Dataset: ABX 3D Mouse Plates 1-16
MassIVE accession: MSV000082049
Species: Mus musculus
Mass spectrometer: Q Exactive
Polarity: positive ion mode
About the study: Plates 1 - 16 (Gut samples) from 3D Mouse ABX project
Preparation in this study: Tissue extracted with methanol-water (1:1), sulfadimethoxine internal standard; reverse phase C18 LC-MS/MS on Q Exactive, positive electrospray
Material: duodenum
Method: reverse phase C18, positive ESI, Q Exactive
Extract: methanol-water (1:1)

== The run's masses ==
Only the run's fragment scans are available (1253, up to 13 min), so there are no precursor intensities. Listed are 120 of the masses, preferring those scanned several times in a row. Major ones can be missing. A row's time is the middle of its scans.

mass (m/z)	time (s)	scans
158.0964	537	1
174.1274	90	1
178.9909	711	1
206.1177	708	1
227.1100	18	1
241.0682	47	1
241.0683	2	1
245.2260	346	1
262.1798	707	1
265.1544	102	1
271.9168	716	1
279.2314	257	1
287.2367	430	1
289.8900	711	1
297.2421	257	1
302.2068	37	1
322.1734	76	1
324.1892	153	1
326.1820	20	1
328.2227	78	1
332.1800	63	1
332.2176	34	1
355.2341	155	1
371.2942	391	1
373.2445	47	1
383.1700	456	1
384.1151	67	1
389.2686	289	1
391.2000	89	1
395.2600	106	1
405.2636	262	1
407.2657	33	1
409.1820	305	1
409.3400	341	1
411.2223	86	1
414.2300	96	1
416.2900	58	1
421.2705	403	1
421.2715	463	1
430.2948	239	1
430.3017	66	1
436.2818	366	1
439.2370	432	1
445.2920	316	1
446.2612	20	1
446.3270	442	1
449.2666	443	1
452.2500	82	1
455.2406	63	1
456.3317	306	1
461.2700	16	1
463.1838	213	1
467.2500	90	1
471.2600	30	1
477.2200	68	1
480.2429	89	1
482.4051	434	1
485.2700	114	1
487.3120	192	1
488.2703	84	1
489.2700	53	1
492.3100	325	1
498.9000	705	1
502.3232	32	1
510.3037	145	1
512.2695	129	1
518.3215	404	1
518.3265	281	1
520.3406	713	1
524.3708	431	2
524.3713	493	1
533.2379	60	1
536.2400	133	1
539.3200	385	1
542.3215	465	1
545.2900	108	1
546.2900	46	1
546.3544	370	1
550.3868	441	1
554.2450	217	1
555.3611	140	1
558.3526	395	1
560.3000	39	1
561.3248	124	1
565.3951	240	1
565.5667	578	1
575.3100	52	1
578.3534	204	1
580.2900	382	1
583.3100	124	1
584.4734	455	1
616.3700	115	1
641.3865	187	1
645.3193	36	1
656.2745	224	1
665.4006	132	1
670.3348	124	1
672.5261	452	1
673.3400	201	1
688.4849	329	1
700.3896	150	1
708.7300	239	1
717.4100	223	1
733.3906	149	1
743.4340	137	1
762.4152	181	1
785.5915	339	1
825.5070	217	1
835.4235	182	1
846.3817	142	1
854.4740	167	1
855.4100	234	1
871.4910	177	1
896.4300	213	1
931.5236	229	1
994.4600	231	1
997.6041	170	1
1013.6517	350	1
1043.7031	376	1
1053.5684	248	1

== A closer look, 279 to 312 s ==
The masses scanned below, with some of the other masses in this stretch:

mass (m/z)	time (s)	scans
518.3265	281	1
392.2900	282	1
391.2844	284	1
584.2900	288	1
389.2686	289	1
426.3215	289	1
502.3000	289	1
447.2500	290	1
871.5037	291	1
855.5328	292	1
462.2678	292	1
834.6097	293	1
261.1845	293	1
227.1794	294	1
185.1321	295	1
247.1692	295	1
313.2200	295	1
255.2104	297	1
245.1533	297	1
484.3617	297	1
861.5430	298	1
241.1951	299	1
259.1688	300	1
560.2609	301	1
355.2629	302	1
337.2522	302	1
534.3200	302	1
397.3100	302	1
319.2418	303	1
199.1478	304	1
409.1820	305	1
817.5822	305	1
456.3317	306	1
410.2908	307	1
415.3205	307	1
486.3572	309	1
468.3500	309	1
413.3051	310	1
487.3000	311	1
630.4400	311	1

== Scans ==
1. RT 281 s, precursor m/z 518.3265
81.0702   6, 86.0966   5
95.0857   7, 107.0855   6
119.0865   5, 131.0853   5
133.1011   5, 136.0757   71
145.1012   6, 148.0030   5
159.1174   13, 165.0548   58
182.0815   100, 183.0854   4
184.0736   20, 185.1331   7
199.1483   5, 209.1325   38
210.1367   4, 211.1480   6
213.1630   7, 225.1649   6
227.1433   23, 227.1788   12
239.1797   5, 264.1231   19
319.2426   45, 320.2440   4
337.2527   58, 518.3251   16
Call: Level 3: related to the [M+H-2H2O]+ ion of Tyr-DCA, CC(CCC(=O)NC(Cc1ccc(O)cc1)C(=O)O)C1CCC2C3CCC4CC(O)CCC4(C)C3CC(O)C12C, with -H2 (-2.0157 Da). That gives C33H44NO4+. The formula is firmer than the structure.
Annotated peaks: 518.3251 C33H44NO4+ (precursor); 337.2527 C24H33O+ (C9H11NO3 lost); 319.2426 C24H31+ (C9H13NO4 lost); 264.1231 C14H18NO4+; 239.1797 C18H23+; 227.1788 C17H23+; 227.1433 C16H19O+; 213.1630 C16H21+; 211.1480 C16H19+; 209.1325 C16H17+; 199.1483 C15H19+; 185.1331 C14H17+; 182.0815 C9H12NO3+; 165.0548 C9H9O3+; 159.1174 C12H15+; 145.1012 C11H13+; 136.0757 C8H10NO+; 133.1011 C10H13+; 131.0853 C10H11+; 119.0865 C9H11+; 107.0855 C8H11+; 95.0857 C7H11+; 81.0702 C6H9+

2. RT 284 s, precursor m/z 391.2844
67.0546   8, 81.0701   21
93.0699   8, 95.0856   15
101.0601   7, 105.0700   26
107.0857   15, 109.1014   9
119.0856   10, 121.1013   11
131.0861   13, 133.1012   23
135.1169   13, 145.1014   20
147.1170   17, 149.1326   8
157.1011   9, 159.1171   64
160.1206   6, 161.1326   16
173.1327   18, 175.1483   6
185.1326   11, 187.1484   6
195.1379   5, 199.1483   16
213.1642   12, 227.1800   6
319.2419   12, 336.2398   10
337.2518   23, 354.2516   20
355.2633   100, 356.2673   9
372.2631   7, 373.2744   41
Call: Ion C24H39O4+, likely [M+H]+ of C24H38O4; structure open. (p = 0.81).
Structure candidates for C24H38O4 [M+H]+, most likely first: CC(CCC(=O)O)C1CCC2C3CC(=O)C4CC(O)CCC4(C)C3CCC12C (0.09); 3beta,7beta-Dihydroxychol-5-en-24-oic Acid, CC(CCC(=O)O)C1CCC2C3C(O)C=C4CC(O)CCC4(C)C3CCC12C (0.05); other (0.86)
Annotated peaks: 373.2744 C24H37O3+ (H2O lost); 355.2633 C24H35O2+ (2 H2O lost); 337.2518 C24H33O+ (3 H2O lost); 319.2419 C24H31+; 227.1800 C17H23+ (C7H16O4 lost); 213.1642 C16H21+ (C8H18O4 lost); 199.1483 C15H19+ (C9H20O4 lost); 195.1379 C12H19O2+ (C12H20O2 lost); 187.1484 C14H19+; 185.1326 C14H17+; 175.1483 C13H19+; 173.1327 C13H17+; 161.1326 C12H17+; 159.1171 C12H15+; 157.1011 C12H13+; 149.1326 C11H17+; 147.1170 C11H15+; 145.1014 C11H13+; 135.1169 C10H15+; 133.1012 C10H13+; 131.0861 C10H11+; 121.1013 C9H13+; 119.0856 C9H11+; 109.1014 C8H13+; 107.0857 C8H11+; 105.0700 C8H9+; 101.0601 C5H9O2+; 95.0856 C7H11+; 93.0699 C7H9+; 81.0701 C6H9+; 67.0546 C5H7+

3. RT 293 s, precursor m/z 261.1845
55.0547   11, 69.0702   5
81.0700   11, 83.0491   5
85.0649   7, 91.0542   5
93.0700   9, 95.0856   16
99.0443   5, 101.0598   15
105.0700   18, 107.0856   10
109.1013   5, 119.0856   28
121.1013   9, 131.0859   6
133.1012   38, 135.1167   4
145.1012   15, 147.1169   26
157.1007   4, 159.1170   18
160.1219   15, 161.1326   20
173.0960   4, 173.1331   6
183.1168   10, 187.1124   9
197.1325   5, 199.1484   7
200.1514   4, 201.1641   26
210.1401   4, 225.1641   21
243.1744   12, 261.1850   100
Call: Composition C17H25O2+; not identified further. (p = 1.00).
Annotated peaks: 261.1850 C17H25O2+ (precursor); 243.1744 C17H23O+ (H2O lost); 225.1641 C17H21+ (2 H2O lost); 210.1401 C16H18+•; 201.1641 C15H21+ (C2H4O2 lost); 199.1484 C15H19+ (C2H6O2 lost); 197.1325 C15H17+; 187.1124 C13H15O+ (C4H10O lost); 183.1168 C14H15+; 173.1331 C13H17+ (C4H8O2 lost); 173.0960 C12H13O+ (C5H12O lost); 161.1326 C12H17+ (C5H8O2 lost); 159.1170 C12H15+ (C5H10O2 lost); 157.1007 C12H13+ (C5H12O2 lost); 147.1169 C11H15+ (C6H10O2 lost); 145.1012 C11H13+ (C6H12O2 lost); 135.1167 C10H15+ (C7H10O2 lost); 133.1012 C10H13+ (C7H12O2 lost); 131.0859 C10H11+ (C7H14O2 lost); 121.1013 C9H13+ (C8H12O2 lost); 119.0856 C9H11+ (C8H14O2 lost); 109.1013 C8H13+ (C9H12O2 lost); 107.0856 C8H11+ (C9H14O2 lost); 105.0700 C8H9+ (C9H16O2 lost); 101.0598 C5H9O2+ (C12H16 lost); 99.0443 C5H7O2+ (C12H18 lost); 95.0856 C7H11+ (C10H14O2 lost); 93.0700 C7H9+ (C10H16O2 lost); 91.0542 C7H7+ (C10H18O2 lost); 85.0649 C5H9O+ (C12H16O lost); 83.0491 C5H7O+ (C12H18O lost); 81.0700 C6H9+ (C11H16O2 lost); 69.0702 C5H9+ (C12H16O2 lost); 55.0547 C4H7+

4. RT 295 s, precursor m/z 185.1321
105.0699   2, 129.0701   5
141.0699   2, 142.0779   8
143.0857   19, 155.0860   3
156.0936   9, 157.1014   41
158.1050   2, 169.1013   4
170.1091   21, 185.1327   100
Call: Composition C14H17+; not identified further. (p = 1.00).
Annotated peaks: 185.1327 C14H17+ (precursor); 170.1091 C13H14+•; 169.1013 C13H13+ (CH4 lost); 157.1014 C12H13+ (C2H4 lost); 156.0936 C12H12+•; 155.0860 C12H11+ (C2H6 lost); 143.0857 C11H11+ (C3H6 lost); 142.0779 C11H10+•; 141.0699 C11H9+ (C3H8 lost); 129.0701 C10H9+ (C4H8 lost); 105.0699 C8H9+ (C6H8 lost)

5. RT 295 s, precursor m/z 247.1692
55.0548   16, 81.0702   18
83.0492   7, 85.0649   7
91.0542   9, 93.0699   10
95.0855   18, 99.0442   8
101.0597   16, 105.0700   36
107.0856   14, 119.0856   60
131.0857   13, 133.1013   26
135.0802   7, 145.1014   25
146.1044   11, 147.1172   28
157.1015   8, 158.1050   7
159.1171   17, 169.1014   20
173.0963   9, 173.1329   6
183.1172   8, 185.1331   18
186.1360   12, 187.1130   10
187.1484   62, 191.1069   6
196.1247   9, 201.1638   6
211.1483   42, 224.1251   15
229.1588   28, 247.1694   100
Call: Composition C16H23O2+; not identified further. (p = 1.00).
Annotated peaks: 247.1694 C16H23O2+ (precursor); 229.1588 C16H21O+ (H2O lost); 211.1483 C16H19+ (2 H2O lost); 201.1638 C15H21+ (CH2O2 lost); 196.1247 C15H16+•; 191.1069 C12H15O2+ (C4H8 lost); 187.1484 C14H19+ (C2H4O2 lost); 185.1331 C14H17+ (C2H6O2 lost); 183.1172 C14H15+; 173.1329 C13H17+ (C3H6O2 lost); 173.0963 C12H13O+ (C4H10O lost); 169.1014 C13H13+; 159.1171 C12H15+ (C4H8O2 lost); 157.1015 C12H13+ (C4H10O2 lost); 147.1172 C11H15+ (C5H8O2 lost); 145.1014 C11H13+ (C5H10O2 lost); 135.0802 C9H11O+ (C7H12O lost); 133.1013 C10H13+ (C6H10O2 lost); 131.0857 C10H11+ (C6H12O2 lost); 119.0856 C9H11+ (C7H12O2 lost); 107.0856 C8H11+ (C8H12O2 lost); 105.0700 C8H9+ (C8H14O2 lost); 101.0597 C5H9O2+ (C11H14 lost); 99.0442 C5H7O2+ (C11H16 lost); 95.0855 C7H11+ (C9H12O2 lost); 93.0699 C7H9+ (C9H14O2 lost); 91.0542 C7H7+ (C9H16O2 lost); 85.0649 C5H9O+ (C11H14O lost); 83.0492 C5H7O+ (C11H16O lost); 81.0702 C6H9+ (C10H14O2 lost); 55.0548 C4H7+ (C12H16O2 lost)

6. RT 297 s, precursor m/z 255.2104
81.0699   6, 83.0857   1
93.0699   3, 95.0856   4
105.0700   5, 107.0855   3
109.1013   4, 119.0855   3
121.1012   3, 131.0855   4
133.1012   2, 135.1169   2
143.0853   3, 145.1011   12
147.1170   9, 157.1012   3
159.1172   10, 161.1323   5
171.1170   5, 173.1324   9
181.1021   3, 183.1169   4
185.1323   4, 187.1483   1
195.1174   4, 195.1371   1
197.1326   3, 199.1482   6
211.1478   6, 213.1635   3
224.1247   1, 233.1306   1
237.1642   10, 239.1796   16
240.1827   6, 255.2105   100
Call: Composition C19H27+; not identified further. (p = 0.96).
Structure candidates, most likely first: Androsterone, CC12CCC3C(CCC4CC(O)CCC43C)C1CCC2=O as [M+H-2H2O]+ (0.17); CC12CCCC1C1=CC=C3C=CCCC3(C)C1CC2 as [M+H]+ (0.16); other (0.67)
Annotated peaks: 255.2105 C19H27+ (precursor); 239.1796 C18H23+ (CH4 lost); 213.1635 C16H21+ (C3H6 lost); 211.1478 C16H19+ (C3H8 lost); 199.1482 C15H19+ (C4H8 lost); 197.1326 C15H17+ (C4H10 lost); 187.1483 C14H19+ (C5H8 lost); 185.1323 C14H17+ (C5H10 lost); 183.1169 C14H15+ (C5H12 lost); 173.1324 C13H17+ (C6H10 lost); 171.1170 C13H15+ (C6H12 lost); 161.1323 C12H17+ (C7H10 lost); 159.1172 C12H15+ (C7H12 lost); 157.1012 C12H13+ (C7H14 lost); 147.1170 C11H15+ (C8H12 lost); 145.1011 C11H13+ (C8H14 lost); 143.0853 C11H11+ (C8H16 lost); 135.1169 C10H15+ (C9H12 lost); 133.1012 C10H13+ (C9H14 lost); 131.0855 C10H11+ (C9H16 lost); 121.1012 C9H13+ (C10H14 lost); 119.0855 C9H11+ (C10H16 lost); 109.1013 C8H13+ (C11H14 lost); 107.0855 C8H11+ (C11H16 lost); 105.0700 C8H9+ (C11H18 lost); 95.0856 C7H11+ (C12H16 lost); 93.0699 C7H9+ (C12H18 lost); 83.0857 C6H11+ (C13H16 lost); 81.0699 C6H9+ (C13H18 lost)

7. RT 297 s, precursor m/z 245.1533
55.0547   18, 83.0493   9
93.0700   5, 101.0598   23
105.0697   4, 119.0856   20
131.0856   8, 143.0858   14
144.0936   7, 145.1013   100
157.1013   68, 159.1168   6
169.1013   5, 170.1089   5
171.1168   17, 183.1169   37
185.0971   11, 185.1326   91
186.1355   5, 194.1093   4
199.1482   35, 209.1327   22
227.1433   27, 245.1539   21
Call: Composition C16H21O2+; not identified further. (p = 0.99).
Annotated peaks: 245.1539 C16H21O2+ (precursor); 227.1433 C16H19O+ (H2O lost); 209.1327 C16H17+ (2 H2O lost); 199.1482 C15H19+ (CH2O2 lost); 185.1326 C14H17+ (C2H4O2 lost); 185.0971 C13H13O+ (C3H8O lost); 183.1169 C14H15+ (C2H6O2 lost); 171.1168 C13H15+ (C3H6O2 lost); 169.1013 C13H13+ (C3H8O2 lost); 159.1168 C12H15+ (C4H6O2 lost); 157.1013 C12H13+ (C4H8O2 lost); 145.1013 C11H13+ (C5H8O2 lost); 143.0858 C11H11+ (C5H10O2 lost); 131.0856 C10H11+ (C6H10O2 lost); 119.0856 C9H11+ (C7H10O2 lost); 105.0697 C8H9+ (C8H12O2 lost); 101.0598 C5H9O2+ (C11H12 lost); 93.0700 C7H9+ (C9H12O2 lost); 83.0493 C5H7O+ (C11H14O lost); 55.0547 C4H7+ (C12H14O2 lost)

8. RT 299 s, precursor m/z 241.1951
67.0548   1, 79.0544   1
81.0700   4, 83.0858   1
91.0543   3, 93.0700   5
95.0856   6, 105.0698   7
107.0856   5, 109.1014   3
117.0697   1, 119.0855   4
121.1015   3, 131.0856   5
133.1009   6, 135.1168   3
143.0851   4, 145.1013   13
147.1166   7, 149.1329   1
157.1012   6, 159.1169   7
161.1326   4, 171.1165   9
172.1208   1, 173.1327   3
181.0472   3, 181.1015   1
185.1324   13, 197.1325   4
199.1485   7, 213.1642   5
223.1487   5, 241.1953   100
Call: Composition C18H25+; not identified further. (p = 0.99).
Annotated peaks: 241.1953 C18H25+ (precursor); 213.1642 C16H21+ (C2H4 lost); 199.1485 C15H19+ (C3H6 lost); 197.1325 C15H17+ (C3H8 lost); 185.1324 C14H17+ (C4H8 lost); 173.1327 C13H17+ (C5H8 lost); 171.1165 C13H15+ (C5H10 lost); 161.1326 C12H17+ (C6H8 lost); 159.1169 C12H15+ (C6H10 lost); 157.1012 C12H13+ (C6H12 lost); 149.1329 C11H17+ (C7H8 lost); 147.1166 C11H15+ (C7H10 lost); 145.1013 C11H13+ (C7H12 lost); 143.0851 C11H11+ (C7H14 lost); 135.1168 C10H15+ (C8H10 lost); 133.1009 C10H13+ (C8H12 lost); 131.0856 C10H11+ (C8H14 lost); 121.1015 C9H13+ (C9H12 lost); 119.0855 C9H11+ (C9H14 lost); 117.0697 C9H9+ (C9H16 lost); 109.1014 C8H13+ (C10H12 lost); 107.0856 C8H11+ (C10H14 lost); 105.0698 C8H9+ (C10H16 lost); 95.0856 C7H11+ (C11H14 lost); 93.0700 C7H9+ (C11H16 lost); 91.0543 C7H7+ (C11H18 lost); 83.0858 C6H11+ (C12H14 lost); 81.0700 C6H9+ (C12H16 lost); 79.0544 C6H7+ (C12H18 lost); 67.0548 C5H7+ (C13H18 lost)

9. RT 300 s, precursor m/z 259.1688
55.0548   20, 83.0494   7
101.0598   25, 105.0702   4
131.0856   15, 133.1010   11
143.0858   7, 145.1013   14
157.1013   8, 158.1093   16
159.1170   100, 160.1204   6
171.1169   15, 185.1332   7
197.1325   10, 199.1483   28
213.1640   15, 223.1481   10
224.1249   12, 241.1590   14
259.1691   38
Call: Composition C17H23O2+; not identified further. (p = 0.99).
Annotated peaks: 259.1691 C17H23O2+ (precursor); 241.1590 C17H21O+ (H2O lost); 223.1481 C17H19+ (2 H2O lost); 213.1640 C16H21+ (CH2O2 lost); 199.1483 C15H19+ (C2H4O2 lost); 197.1325 C15H17+ (C2H6O2 lost); 185.1332 C14H17+ (C3H6O2 lost); 171.1169 C13H15+ (C4H8O2 lost); 159.1170 C12H15+ (C5H8O2 lost); 158.1093 C12H14+•; 157.1013 C12H13+ (C5H10O2 lost); 145.1013 C11H13+ (C6H10O2 lost); 143.0858 C11H11+ (C6H12O2 lost); 133.1010 C10H13+ (C7H10O2 lost); 131.0856 C10H11+ (C7H12O2 lost); 105.0702 C8H9+ (C9H14O2 lost); 101.0598 C5H9O2+ (C12H14 lost); 83.0494 C5H7O+ (C12H16O lost); 55.0548 C4H7+

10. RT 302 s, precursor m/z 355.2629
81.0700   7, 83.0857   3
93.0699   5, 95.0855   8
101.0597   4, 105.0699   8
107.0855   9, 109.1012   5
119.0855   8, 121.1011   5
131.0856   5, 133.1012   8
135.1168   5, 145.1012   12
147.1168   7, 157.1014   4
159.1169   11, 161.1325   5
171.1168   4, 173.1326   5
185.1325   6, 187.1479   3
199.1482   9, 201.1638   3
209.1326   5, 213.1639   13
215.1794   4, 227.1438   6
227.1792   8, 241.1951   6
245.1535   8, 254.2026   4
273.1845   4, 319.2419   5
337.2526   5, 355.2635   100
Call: Composition C24H35O2+; not identified further. (p = 1.00).
Annotated peaks: 355.2635 C24H35O2+ (precursor); 337.2526 C24H33O+ (H2O lost); 319.2419 C24H31+ (2 H2O lost); 273.1845 C18H25O2+ (C6H10 lost); 254.2026 C19H26+•; 245.1535 C16H21O2+ (C8H14 lost); 241.1951 C18H25+ (C6H10O2 lost); 227.1792 C17H23+ (C7H12O2 lost); 227.1438 C16H19O+ (C8H16O lost); 215.1794 C16H23+ (C8H12O2 lost); 213.1639 C16H21+ (C8H14O2 lost); 209.1326 C16H17+ (C8H18O2 lost); 201.1638 C15H21+ (C9H14O2 lost); 199.1482 C15H19+ (C9H16O2 lost); 187.1479 C14H19+ (C10H16O2 lost); 185.1325 C14H17+ (C10H18O2 lost); 173.1326 C13H17+ (C11H18O2 lost); 171.1168 C13H15+ (C11H20O2 lost); 161.1325 C12H17+ (C12H18O2 lost); 159.1169 C12H15+ (C12H20O2 lost); 157.1014 C12H13+ (C12H22O2 lost); 147.1168 C11H15+; 145.1012 C11H13+; 135.1168 C10H15+; 133.1012 C10H13+; 131.0856 C10H11+; 121.1011 C9H13+; 119.0855 C9H11+; 109.1012 C8H13+; 107.0855 C8H11+; 105.0699 C8H9+; 101.0597 C5H9O2+; 95.0855 C7H11+; 93.0699 C7H9+; 83.0857 C6H11+; 81.0700 C6H9+

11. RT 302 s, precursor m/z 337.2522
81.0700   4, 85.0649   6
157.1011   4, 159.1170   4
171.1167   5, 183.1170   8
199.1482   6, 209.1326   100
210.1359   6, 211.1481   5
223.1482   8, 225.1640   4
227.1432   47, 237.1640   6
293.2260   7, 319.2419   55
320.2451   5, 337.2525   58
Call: Ion formula probably C24H33O+. (p = 0.84).
Annotated peaks: 337.2525 C24H33O+ (precursor); 319.2419 C24H31+ (H2O lost); 293.2260 C22H29+ (C2H4O lost); 237.1640 C18H21+ (C6H12O lost); 227.1432 C16H19O+ (C8H14 lost); 225.1640 C17H21+ (C7H12O lost); 223.1482 C17H19+ (C7H14O lost); 211.1481 C16H19+ (C8H14O lost); 209.1326 C16H17+ (C8H16O lost); 199.1482 C15H19+ (C9H14O lost); 183.1170 C14H15+ (C10H18O lost); 171.1167 C13H15+ (C11H18O lost); 159.1170 C12H15+ (C12H18O lost); 157.1011 C12H13+ (C12H20O lost); 85.0649 C5H9O+; 81.0700 C6H9+

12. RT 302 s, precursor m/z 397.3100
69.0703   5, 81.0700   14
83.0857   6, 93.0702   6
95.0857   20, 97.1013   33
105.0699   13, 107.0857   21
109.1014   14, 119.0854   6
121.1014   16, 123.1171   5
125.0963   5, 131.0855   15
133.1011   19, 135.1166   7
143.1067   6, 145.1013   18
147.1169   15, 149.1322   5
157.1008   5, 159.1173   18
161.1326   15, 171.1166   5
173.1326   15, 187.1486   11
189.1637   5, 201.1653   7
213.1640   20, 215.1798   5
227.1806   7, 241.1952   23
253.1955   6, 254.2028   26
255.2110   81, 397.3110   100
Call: Composition C27H41O2+; not identified further. (p = 1.00). Class: Steroids and steroid derivatives.
Annotated peaks: 397.3110 C27H41O2+ (precursor); 255.2110 C19H27+ (C8H14O2 lost); 254.2028 C19H26+•; 253.1955 C19H25+ (C8H16O2 lost); 241.1952 C18H25+ (C9H16O2 lost); 215.1798 C16H23+ (C11H18O2 lost); 213.1640 C16H21+ (C11H20O2 lost); 189.1637 C14H21+; 187.1486 C14H19+; 173.1326 C13H17+; 171.1166 C13H15+; 161.1326 C12H17+; 159.1173 C12H15+; 157.1008 C12H13+; 149.1322 C11H17+; 147.1169 C11H15+; 145.1013 C11H13+; 143.1067 C8H15O2+; 135.1166 C10H15+; 133.1011 C10H13+; 131.0855 C10H11+; 125.0963 C8H13O+; 123.1171 C9H15+; 121.1014 C9H13+; 119.0854 C9H11+; 109.1014 C8H13+; 107.0857 C8H11+; 105.0699 C8H9+; 97.1013 C7H13+; 95.0857 C7H11+; 93.0702 C7H9+; 83.0857 C6H11+; 81.0700 C6H9+; 69.0703 C5H9+

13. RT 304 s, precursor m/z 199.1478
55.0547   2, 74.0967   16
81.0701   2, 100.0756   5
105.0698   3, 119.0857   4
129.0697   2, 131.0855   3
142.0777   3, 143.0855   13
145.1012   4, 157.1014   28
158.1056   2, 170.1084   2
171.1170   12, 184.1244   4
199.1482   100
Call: Composition C15H19+; not identified further. (p = 1.00).
Annotated peaks: 199.1482 C15H19+ (precursor); 184.1244 C14H16+•; 171.1170 C13H15+ (C2H4 lost); 157.1014 C12H13+ (C3H6 lost); 145.1012 C11H13+ (C4H6 lost); 143.0855 C11H11+ (C4H8 lost); 131.0855 C10H11+ (C5H8 lost); 129.0697 C10H9+ (C5H10 lost); 119.0857 C9H11+ (C6H8 lost); 105.0698 C8H9+ (C7H10 lost); 81.0701 C6H9+ (C9H10 lost); 55.0547 C4H7+ (C11H12 lost)

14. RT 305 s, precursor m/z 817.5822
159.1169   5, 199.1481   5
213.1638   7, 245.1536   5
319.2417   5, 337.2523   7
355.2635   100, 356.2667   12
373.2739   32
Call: Composition C48H81O10+; not identified further. (p = 1.00).
Annotated peaks: 373.2739 C24H37O3+; 355.2635 C24H35O2+; 337.2523 C24H33O+; 319.2417 C24H31+; 245.1536 C16H21O2+; 213.1638 C16H21+; 199.1481 C15H19+; 159.1169 C12H15+

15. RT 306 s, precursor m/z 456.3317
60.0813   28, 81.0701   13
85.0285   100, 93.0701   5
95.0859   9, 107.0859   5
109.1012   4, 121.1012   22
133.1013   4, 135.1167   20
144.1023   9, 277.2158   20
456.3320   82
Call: acylcarnitine; CAR 18:2;O2; C25H45NO6; [M+H]+.
Annotated peaks: 456.3320 C25H46NO6+ (precursor); 277.2158 C18H29O2+ (C7H17NO4 lost); 144.1023 C7H14NO2+; 135.1167 C10H15+; 133.1013 C10H13+; 121.1012 C9H13+; 109.1012 C8H13+; 107.0859 C8H11+; 95.0859 C7H11+; 93.0701 C7H9+; 85.0285 C4H5O2+; 81.0701 C6H9+; 60.0813 C3H10N+

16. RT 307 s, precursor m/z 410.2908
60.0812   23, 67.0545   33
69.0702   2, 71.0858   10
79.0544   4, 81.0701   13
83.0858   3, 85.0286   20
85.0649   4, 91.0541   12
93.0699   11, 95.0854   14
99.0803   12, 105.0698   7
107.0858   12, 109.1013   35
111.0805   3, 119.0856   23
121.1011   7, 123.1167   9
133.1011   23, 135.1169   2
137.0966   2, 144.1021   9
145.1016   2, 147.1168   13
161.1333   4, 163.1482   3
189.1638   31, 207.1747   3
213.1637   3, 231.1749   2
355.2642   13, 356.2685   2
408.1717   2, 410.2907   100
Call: acylcarnitine; CAR 16:3;O; C23H39NO5; [M+H]+.
Annotated peaks: 410.2907 C23H40NO5+ (precursor); 231.1749 C16H23O+ (C7H17NO4 lost); 213.1637 C16H21+; 207.1747 C14H23O+; 189.1638 C14H21+; 163.1482 C12H19+; 161.1333 C12H17+; 147.1168 C11H15+; 145.1016 C11H13+; 144.1021 C7H14NO2+; 137.0966 C9H13O+; 135.1169 C10H15+; 133.1011 C10H13+; 123.1167 C9H15+; 121.1011 C9H13+; 119.0856 C9H11+; 111.0805 C7H11O+; 109.1013 C8H13+; 107.0858 C8H11+; 105.0698 C8H9+; 99.0803 C6H11O+; 95.0854 C7H11+; 93.0699 C7H9+; 91.0541 C7H7+; 85.0649 C5H9O+; 85.0286 C4H5O2+; 83.0858 C6H11+; 81.0701 C6H9+; 79.0544 C6H7+; 71.0858 C5H11+; 69.0702 C5H9+; 67.0545 C5H7+; 60.0812 C3H10N+

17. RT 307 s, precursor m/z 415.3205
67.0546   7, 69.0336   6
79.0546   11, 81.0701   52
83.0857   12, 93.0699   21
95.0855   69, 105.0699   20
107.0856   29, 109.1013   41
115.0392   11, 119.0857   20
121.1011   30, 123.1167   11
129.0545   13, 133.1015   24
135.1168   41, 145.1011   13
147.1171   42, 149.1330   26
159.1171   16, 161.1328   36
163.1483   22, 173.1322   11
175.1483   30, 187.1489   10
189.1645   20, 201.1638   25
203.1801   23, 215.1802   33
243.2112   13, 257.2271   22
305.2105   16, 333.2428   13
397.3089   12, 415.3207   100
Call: Composition C27H43O3+; not identified further. (p = 1.00).
Annotated peaks: 415.3207 C27H43O3+ (precursor); 397.3089 C27H41O2+ (H2O lost); 333.2428 C21H33O3+ (C6H10 lost); 305.2105 C19H29O3+ (C8H14 lost); 257.2271 C19H29+ (C8H14O3 lost); 243.2112 C18H27+ (C9H16O3 lost); 215.1802 C16H23+; 203.1801 C15H23+; 201.1638 C15H21+; 189.1645 C14H21+; 187.1489 C14H19+; 175.1483 C13H19+; 173.1322 C13H17+; 163.1483 C12H19+; 161.1328 C12H17+; 159.1171 C12H15+; 149.1330 C11H17+; 147.1171 C11H15+; 145.1011 C11H13+; 135.1168 C10H15+; 133.1015 C10H13+; 129.0545 C6H9O3+; 123.1167 C9H15+; 121.1011 C9H13+; 119.0857 C9H11+; 115.0392 C5H7O3+; 109.1013 C8H13+; 107.0856 C8H11+; 105.0699 C8H9+; 95.0855 C7H11+; 93.0699 C7H9+; 83.0857 C6H11+; 81.0701 C6H9+; 79.0546 C6H7+; 69.0336 C4H5O+; 67.0546 C5H7+

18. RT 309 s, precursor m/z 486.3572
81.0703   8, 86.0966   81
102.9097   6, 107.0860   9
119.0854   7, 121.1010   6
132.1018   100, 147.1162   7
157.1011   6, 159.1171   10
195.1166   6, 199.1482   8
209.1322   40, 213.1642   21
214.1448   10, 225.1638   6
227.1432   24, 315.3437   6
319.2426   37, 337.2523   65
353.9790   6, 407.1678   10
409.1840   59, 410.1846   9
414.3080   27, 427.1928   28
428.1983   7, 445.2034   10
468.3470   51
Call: Composition C30H48NO4+; not identified further. (p = 1.00). Class: Steroids and steroid derivatives.
Annotated peaks: 468.3470 C30H46NO3+ (H2O lost); 337.2523 C24H33O+ (C6H15NO3 lost); 227.1432 C16H19O+; 225.1638 C17H21+; 214.1448 C11H20NO3+; 213.1642 C16H21+; 209.1322 C16H17+; 199.1482 C15H19+; 195.1166 C15H15+; 159.1171 C12H15+; 157.1011 C12H13+; 147.1162 C11H15+; 132.1018 C6H14NO2+; 121.1010 C9H13+; 119.0854 C9H11+; 107.0860 C8H11+; 86.0966 C5H12N+; 81.0703 C6H9+

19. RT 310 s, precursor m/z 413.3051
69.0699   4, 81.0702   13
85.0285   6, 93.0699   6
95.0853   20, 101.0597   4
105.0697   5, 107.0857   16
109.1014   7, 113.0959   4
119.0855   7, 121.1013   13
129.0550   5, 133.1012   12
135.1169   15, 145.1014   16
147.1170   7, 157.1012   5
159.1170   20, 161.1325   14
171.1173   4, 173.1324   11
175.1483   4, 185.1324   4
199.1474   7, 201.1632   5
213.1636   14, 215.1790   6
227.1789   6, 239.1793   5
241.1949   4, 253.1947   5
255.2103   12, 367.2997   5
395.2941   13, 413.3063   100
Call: Precursor ion composition C27H41O3+; no structure assigned.
Annotated peaks: 413.3063 C27H41O3+ (precursor); 395.2941 C27H39O2+ (H2O lost); 367.2997 C26H39O+ (CH2O2 lost); 255.2103 C19H27+ (C8H14O3 lost); 253.1947 C19H25+ (C8H16O3 lost); 241.1949 C18H25+ (C9H16O3 lost); 239.1793 C18H23+ (C9H18O3 lost); 227.1789 C17H23+ (C10H18O3 lost); 215.1790 C16H23+ (C11H18O3 lost); 213.1636 C16H21+; 201.1632 C15H21+; 199.1474 C15H19+; 185.1324 C14H17+; 175.1483 C13H19+; 173.1324 C13H17+; 171.1173 C13H15+; 161.1325 C12H17+; 159.1170 C12H15+; 157.1012 C12H13+; 147.1170 C11H15+; 145.1014 C11H13+; 135.1169 C10H15+; 133.1012 C10H13+; 129.0550 C6H9O3+; 121.1013 C9H13+; 119.0855 C9H11+; 113.0959 C7H13O+; 109.1014 C8H13+; 107.0857 C8H11+; 105.0697 C8H9+; 101.0597 C5H9O2+; 95.0853 C7H11+; 93.0699 C7H9+; 85.0285 C4H5O2+; 81.0702 C6H9+; 69.0699 C5H9+

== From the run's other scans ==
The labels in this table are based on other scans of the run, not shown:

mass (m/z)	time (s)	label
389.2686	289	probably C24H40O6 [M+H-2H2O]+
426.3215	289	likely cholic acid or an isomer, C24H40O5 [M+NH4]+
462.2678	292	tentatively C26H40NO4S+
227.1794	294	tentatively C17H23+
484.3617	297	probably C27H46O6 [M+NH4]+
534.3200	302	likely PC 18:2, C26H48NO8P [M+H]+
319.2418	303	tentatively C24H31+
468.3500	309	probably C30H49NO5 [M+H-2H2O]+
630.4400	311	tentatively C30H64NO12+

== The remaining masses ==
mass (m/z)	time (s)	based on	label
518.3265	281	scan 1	C33H44NO4+
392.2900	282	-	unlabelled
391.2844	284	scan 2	probably C24H38O4 [M+H]+
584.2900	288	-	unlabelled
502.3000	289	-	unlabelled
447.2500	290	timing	probably [M+K]+ of the molecule that gives 426.3215 (likely cholic acid or an isomer)
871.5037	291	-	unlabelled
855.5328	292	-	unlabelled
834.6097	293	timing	probably [2M+NH4]+ of the molecule that gives 426.3215 (likely cholic acid or an isomer)
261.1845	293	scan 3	C17H25O2+
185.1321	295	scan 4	C14H17+
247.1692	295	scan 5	C16H23O2+
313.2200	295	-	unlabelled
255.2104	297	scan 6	C19H27+
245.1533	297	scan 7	C16H21O2+
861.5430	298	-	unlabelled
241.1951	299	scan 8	C18H25+
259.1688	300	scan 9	C17H23O2+
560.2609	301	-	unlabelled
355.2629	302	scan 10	C24H35O2+
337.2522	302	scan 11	tentatively C24H33O+
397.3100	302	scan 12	C27H41O2+
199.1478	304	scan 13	C15H19+
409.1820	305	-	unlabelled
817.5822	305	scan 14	C48H81O10+
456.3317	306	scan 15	CAR 18:2;O2, C25H45NO6 [M+H]+
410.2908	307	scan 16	CAR 16:3;O, C23H39NO5 [M+H]+
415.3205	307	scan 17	C27H43O3+
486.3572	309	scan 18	C30H48NO4+
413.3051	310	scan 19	C27H41O3+
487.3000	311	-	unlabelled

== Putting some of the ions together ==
- At 289 s, 3 masses probably come from one molecule, likely cholic acid or an isomer (C24H40O5): 426.3215 [M+NH4]+, 447.2500 [M+K]+ and 834.6097 [2M+NH4]+.